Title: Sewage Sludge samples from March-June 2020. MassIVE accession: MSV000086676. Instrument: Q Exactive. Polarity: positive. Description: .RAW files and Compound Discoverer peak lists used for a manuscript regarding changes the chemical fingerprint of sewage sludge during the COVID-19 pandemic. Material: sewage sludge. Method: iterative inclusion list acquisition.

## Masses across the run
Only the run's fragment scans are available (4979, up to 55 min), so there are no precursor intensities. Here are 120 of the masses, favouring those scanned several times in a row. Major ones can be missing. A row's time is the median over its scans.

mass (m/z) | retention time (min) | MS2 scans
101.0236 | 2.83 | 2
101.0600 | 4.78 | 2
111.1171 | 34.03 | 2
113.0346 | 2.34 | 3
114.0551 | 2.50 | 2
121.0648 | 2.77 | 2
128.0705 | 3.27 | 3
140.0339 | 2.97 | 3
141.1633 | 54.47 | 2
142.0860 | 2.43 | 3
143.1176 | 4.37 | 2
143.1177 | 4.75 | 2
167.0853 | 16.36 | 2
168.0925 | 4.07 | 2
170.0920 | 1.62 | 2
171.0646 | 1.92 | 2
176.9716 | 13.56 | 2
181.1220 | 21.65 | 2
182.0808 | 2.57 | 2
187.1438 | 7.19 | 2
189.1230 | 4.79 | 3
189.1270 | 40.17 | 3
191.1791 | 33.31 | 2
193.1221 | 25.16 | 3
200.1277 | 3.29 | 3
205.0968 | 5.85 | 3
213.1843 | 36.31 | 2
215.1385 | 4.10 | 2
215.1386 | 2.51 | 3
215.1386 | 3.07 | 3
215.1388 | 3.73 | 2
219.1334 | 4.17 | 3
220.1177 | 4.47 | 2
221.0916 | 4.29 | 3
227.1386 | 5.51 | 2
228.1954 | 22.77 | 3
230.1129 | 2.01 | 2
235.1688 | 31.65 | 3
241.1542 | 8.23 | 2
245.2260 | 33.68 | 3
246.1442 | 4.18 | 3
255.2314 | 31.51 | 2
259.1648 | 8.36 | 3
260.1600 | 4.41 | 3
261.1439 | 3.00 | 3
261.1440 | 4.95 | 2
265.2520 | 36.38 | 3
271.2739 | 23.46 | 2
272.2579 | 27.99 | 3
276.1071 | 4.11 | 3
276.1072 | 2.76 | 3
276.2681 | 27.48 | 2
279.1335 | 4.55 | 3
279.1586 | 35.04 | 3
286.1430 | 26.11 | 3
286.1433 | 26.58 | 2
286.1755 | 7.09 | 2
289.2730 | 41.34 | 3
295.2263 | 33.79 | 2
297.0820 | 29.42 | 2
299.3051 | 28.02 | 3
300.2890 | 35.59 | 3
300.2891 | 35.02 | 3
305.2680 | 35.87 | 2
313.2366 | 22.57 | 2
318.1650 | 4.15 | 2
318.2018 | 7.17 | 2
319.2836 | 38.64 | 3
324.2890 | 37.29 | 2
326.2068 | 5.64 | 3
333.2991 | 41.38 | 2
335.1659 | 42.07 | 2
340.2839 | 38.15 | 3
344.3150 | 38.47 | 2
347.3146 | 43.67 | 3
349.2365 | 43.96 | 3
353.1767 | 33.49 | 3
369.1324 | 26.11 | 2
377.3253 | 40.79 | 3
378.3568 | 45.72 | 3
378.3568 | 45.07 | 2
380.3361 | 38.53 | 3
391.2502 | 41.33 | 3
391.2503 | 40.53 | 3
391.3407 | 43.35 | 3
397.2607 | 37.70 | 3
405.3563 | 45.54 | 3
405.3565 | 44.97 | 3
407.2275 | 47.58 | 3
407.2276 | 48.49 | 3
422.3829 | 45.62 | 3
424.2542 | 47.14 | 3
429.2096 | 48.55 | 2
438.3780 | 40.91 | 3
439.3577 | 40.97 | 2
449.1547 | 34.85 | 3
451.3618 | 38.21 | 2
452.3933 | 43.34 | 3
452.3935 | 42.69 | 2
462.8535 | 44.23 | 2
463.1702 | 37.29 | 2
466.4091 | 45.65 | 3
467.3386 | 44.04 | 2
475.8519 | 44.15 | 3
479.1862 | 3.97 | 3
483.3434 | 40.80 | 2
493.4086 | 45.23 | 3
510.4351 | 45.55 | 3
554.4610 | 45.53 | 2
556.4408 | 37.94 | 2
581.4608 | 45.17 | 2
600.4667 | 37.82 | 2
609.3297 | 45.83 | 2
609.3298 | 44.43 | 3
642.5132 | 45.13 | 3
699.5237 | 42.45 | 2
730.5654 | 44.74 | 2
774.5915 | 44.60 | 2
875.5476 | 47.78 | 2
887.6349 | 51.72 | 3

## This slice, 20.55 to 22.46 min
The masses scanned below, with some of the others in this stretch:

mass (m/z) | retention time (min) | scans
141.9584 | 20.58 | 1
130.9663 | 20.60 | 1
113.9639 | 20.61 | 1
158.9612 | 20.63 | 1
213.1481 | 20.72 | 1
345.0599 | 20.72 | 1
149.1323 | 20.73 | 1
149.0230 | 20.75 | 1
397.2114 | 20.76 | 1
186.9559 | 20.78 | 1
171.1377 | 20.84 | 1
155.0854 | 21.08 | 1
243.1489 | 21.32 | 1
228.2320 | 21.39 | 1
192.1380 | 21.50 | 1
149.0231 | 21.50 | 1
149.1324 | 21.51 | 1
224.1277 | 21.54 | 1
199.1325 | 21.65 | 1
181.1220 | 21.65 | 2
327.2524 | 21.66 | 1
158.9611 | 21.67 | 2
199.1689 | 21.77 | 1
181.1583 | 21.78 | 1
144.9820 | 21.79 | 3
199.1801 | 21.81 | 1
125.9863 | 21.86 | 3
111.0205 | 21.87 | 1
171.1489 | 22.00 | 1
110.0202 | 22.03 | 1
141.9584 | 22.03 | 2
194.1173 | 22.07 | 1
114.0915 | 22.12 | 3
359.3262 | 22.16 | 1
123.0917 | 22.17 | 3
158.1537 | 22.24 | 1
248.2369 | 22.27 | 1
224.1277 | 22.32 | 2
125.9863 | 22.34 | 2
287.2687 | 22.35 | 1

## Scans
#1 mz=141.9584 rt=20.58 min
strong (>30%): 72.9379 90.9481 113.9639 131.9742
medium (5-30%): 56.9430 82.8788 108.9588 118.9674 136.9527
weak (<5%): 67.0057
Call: Reads as inorganic or metal-containing ion.

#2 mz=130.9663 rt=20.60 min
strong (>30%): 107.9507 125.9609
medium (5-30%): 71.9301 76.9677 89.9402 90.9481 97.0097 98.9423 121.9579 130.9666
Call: Reads as inorganic or metal-containing ion.

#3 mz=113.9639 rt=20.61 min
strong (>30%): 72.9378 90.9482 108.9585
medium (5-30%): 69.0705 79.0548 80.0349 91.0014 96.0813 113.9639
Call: Probably not a sample metabolite as such: iron adduct ion, FeC2H4NO+.

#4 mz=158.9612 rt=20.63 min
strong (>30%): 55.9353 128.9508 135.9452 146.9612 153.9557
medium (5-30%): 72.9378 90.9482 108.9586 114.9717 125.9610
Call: Reads as inorganic or metal-containing ion.

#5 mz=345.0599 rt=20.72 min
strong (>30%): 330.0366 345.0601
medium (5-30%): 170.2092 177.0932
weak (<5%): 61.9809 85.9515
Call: Tentative composition C17H13O8+.

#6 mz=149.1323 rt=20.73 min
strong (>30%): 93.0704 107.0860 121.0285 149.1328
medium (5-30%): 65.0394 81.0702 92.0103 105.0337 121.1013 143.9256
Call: The ion is C11H17+.
Peaks:
65.0394 C5H5+
81.0702 C6H9+
93.0704 C7H9+
107.0860 C8H11+
121.1013 C9H13+
149.1328 precursor

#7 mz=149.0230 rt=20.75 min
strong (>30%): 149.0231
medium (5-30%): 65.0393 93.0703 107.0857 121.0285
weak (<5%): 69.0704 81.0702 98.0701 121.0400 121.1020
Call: The ion is C8H5O3+.

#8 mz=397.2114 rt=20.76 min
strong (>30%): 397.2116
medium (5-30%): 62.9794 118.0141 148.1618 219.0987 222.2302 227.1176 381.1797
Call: Tentative composition C23H29N2O4+. This scan alone may not settle the call.

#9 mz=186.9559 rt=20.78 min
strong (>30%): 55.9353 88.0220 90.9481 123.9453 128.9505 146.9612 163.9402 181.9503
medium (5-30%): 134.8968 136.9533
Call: Reads as inorganic or metal-containing ion.

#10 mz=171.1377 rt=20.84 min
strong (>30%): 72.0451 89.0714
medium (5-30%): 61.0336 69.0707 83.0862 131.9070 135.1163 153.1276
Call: Ion C10H19O2+, likely [M+H]+ of C10H18O2; structure open.

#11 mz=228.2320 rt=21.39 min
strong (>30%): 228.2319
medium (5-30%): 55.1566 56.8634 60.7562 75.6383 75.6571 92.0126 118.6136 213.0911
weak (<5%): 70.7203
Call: Tentative composition C14H30NO+. This scan alone may not settle the call.

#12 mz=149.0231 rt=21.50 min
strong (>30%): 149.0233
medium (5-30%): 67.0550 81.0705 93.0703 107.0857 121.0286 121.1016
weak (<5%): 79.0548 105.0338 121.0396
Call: The ion is C8H5O3+.

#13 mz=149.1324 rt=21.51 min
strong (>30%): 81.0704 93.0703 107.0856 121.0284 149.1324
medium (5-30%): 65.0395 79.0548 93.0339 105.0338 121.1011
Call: The ion is C11H17+.
Peaks:
65.0395 C5H5+
79.0548 C6H7+
81.0704 C6H9+
93.0703 C7H9+
107.0856 C8H11+
121.1011 C9H13+
149.1324 precursor

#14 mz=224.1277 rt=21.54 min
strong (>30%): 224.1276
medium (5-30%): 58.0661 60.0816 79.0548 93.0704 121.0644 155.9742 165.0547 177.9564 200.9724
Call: Tentative composition C12H18NO3+.
Peaks:
58.0661 C3H8N+
60.0816 C3H10N+
79.0548 C6H7+
93.0704 C7H9+
121.0644 C8H9O+
165.0547 C9H9O3+
224.1276 precursor

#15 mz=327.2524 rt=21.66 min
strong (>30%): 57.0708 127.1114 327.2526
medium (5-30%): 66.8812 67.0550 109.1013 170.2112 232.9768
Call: Tentative composition C19H35O4+.
Peaks:
57.0708 C4H9+
67.0550 C5H7+
109.1013 C8H13+
127.1114 C8H15O+
327.2526 precursor

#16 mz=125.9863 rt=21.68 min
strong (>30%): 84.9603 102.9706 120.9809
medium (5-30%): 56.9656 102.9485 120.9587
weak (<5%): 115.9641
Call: Reads as inorganic or metal-containing ion.

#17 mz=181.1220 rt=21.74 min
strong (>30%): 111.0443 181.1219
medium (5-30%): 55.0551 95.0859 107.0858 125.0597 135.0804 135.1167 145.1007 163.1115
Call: Ion C11H17O2+, likely [M+H]+ of C11H16O2; structure open.
Peaks:
55.0551 C4H7+
95.0859 C7H11+
107.0858 C8H11+
111.0443 C6H7O2+
125.0597 C7H9O2+
135.0804 C9H11O+
135.1167 C10H15+
145.1007 C11H13+
163.1115 C11H15O+
181.1219 precursor

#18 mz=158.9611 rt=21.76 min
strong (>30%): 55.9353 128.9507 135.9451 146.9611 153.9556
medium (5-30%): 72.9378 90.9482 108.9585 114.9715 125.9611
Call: Reads as inorganic or metal-containing ion.

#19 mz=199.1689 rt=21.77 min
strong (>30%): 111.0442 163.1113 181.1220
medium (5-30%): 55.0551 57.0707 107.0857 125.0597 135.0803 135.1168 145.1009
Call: Ion C12H23O2+, likely [M+H]+ of C12H22O2; structure open. Much of the strong signal is not assigned to this ion.

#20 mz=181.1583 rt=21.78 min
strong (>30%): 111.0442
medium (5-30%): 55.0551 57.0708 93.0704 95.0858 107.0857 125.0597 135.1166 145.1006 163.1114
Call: Elutes with scan 19, and the two masses fit one molecule, C12H22O2, as [M+H]+ there and [M+H-H2O]+ here. That would make the ion C12H21O+.

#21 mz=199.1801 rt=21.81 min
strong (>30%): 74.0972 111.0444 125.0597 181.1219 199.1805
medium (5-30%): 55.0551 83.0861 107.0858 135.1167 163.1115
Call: Tentative composition C11H23N2O+. Another ion of the same compound would help confirm this. Much of the strong signal is not assigned to this ion.

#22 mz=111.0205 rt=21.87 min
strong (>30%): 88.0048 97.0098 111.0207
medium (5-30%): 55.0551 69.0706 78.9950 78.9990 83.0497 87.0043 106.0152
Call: Mass differences fit CH4O to 78.9950. No confident formula. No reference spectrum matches.

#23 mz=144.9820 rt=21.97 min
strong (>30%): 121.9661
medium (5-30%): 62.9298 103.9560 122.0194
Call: Reads as inorganic or metal-containing ion.

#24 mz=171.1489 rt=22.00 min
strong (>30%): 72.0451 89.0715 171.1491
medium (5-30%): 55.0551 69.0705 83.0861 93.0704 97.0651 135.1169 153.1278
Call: Tentatively 3-Cyclohexyl-1,1-dimethylurea, CN(C)C(=O)NC1CCCCC1 (C9H18N2O, [M+H]+).
Chance of each structure for C9H18N2O [M+H]+:
3-Cyclohexyl-1,1-dimethylurea, CN(C)C(=O)NC1CCCCC1 0.59
something else 0.41
Peaks:
55.0551 C4H7+
69.0705 C5H9+
72.0451 C3H6NO+
83.0861 C6H11+
89.0715 C3H9N2O+
93.0704 C7H9+
97.0651 C6H9O+
171.1491 precursor

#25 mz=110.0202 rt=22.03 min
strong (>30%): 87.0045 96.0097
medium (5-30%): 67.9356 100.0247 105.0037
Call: Reads as inorganic or metal-containing ion.

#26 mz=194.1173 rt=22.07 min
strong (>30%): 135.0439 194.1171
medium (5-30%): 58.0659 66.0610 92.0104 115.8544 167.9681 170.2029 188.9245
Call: The ion is C11H16NO2+.

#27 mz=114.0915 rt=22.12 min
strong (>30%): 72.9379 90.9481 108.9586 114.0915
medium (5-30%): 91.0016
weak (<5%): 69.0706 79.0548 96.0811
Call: Tentative composition C6H12NO+. Much of the strong signal is not assigned to this ion.

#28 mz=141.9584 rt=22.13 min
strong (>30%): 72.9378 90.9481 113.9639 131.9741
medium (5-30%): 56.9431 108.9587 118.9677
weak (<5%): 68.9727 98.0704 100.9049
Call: Reads as inorganic or metal-containing ion.

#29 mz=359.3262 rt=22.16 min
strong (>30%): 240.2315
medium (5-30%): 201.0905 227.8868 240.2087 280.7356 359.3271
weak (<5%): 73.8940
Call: Tentative composition C20H43N2O3+. Another ion of the same compound would help confirm this.

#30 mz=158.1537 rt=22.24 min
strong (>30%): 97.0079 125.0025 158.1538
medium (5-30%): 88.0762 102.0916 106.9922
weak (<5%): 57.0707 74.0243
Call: Ion C9H20NO+, likely [M+H]+ of C9H19NO; structure open. Much of the strong signal is not assigned to this ion.

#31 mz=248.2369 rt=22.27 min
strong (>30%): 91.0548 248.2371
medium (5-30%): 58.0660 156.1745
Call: Likely Benzyl-dimethyl-octylammonium, CCCCCCCC[N+](C)(C)Cc1ccccc1 (C17H30N, [M]+). Likely class: Benzene and substituted derivatives.
Chance of each structure for C17H30N [M]+:
Benzyl-dimethyl-octylammonium, CCCCCCCC[N+](C)(C)Cc1ccccc1 0.77
something else 0.23
Peaks:
58.0660 C3H8N+ dimethyliminium
91.0548 C7H7+ benzyl/tropylium
156.1745 C10H22N+
248.2371 precursor

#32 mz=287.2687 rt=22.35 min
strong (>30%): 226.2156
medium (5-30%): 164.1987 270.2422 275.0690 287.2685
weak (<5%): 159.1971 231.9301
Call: Ion C16H35N2O2+, likely [M+H]+ of C16H34N2O2; structure open.

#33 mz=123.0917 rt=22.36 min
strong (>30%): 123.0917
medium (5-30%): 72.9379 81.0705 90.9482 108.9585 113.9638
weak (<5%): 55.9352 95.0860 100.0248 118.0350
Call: Tentative composition C7H11N2+. The call may need more than this one scan.

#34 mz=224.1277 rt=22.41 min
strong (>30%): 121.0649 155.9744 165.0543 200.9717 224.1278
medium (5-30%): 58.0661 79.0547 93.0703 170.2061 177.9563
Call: Tentative composition C12H18NO3+.
Peaks:
58.0661 C3H8N+
79.0547 C6H7+
93.0703 C7H9+
121.0649 C8H9O+
165.0543 C9H9O3+
224.1278 precursor

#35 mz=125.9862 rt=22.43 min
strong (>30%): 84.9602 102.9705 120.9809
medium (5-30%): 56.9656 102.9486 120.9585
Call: Reads as inorganic or metal-containing ion.

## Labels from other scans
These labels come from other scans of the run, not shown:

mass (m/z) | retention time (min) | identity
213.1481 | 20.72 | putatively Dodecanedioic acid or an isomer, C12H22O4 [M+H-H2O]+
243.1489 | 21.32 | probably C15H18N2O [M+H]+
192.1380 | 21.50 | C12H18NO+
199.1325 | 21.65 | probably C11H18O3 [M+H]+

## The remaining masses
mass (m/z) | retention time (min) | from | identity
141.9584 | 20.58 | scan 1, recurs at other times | probably an inorganic or metal-containing ion (perhaps background, or a peak's tail)
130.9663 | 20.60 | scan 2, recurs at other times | probably an inorganic or metal-containing ion (perhaps background, or a peak's tail)
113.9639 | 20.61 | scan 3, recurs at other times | probably an iron adduct ion (perhaps background, or a peak's tail)
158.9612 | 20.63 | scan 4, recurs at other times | probably an inorganic or metal-containing ion (perhaps background, or a peak's tail)
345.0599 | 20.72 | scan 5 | tentatively C17H13O8+
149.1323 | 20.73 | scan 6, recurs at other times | C11H17+ (perhaps background, or a peak's tail)
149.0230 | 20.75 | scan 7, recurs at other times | probably C8H5O3+ (perhaps background, or a peak's tail)
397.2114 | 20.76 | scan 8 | tentatively C23H29N2O4+
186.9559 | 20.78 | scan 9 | probably an inorganic or metal-containing ion
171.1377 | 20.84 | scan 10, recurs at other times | probably C10H18O2 [M+H]+ (perhaps background, or a peak's tail)
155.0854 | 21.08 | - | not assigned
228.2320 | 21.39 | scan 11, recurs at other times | tentatively C14H30NO+ (perhaps background, or a peak's tail)
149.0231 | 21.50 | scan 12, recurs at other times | probably C8H5O3+ (perhaps background, or a peak's tail)
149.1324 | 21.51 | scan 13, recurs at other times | C11H17+ (perhaps background, or a peak's tail)
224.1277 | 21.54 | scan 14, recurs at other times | tentatively C12H18NO3+ (perhaps background, or a peak's tail)
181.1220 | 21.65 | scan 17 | probably C11H16O2 [M+H]+
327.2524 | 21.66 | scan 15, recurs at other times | tentatively C19H35O4+ (perhaps background, or a peak's tail)
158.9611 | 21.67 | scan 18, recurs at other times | probably an inorganic or metal-containing ion (perhaps background, or a peak's tail)
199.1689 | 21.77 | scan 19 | probably C12H22O2 [M+H]+ (the spectrum may be mixed)
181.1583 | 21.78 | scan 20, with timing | probably [M+H-H2O]+ of the molecule that gives 199.1689 (C12H22O2)
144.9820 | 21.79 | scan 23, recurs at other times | probably an inorganic or metal-containing ion (perhaps background, or a peak's tail)
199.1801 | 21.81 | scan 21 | tentatively C11H23N2O+ (the spectrum may be mixed)
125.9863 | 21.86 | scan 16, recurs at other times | probably an inorganic or metal-containing ion (perhaps background, or a peak's tail)
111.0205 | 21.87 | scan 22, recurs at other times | not assigned (perhaps background, or a peak's tail)
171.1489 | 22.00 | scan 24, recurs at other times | tentatively 3-Cyclohexyl-1,1-dimethylurea, C9H18N2O [M+H]+ (perhaps background, or a peak's tail)
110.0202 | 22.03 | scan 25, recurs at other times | probably an inorganic or metal-containing ion (perhaps background, or a peak's tail)
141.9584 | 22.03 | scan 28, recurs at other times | probably an inorganic or metal-containing ion (perhaps background, or a peak's tail)
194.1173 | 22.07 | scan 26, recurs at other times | probably C11H16NO2+ (perhaps background, or a peak's tail)
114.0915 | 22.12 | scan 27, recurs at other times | tentatively C6H12NO+ (the spectrum may be mixed) (perhaps background, or a peak's tail)
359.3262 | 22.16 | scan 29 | tentatively C20H43N2O3+
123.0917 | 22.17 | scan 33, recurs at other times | tentatively C7H11N2+ (perhaps background, or a peak's tail)
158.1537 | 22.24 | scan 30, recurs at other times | probably C9H19NO [M+H]+ (the spectrum may be mixed) (perhaps background, or a peak's tail)
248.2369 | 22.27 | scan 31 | likely Benzyl-dimethyl-octylammonium, C17H30N [M]+, usually a lab contaminant
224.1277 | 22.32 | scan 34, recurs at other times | tentatively C12H18NO3+ (perhaps background, or a peak's tail)
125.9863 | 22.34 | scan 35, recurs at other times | probably an inorganic or metal-containing ion (perhaps background, or a peak's tail)
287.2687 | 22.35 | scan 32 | probably C16H34N2O2 [M+H]+

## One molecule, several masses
- At 21.77 min, 2 masses probably come from one molecule, C12H22O2: 199.1689 [M+H]+ and 181.1583 [M+H-H2O]+.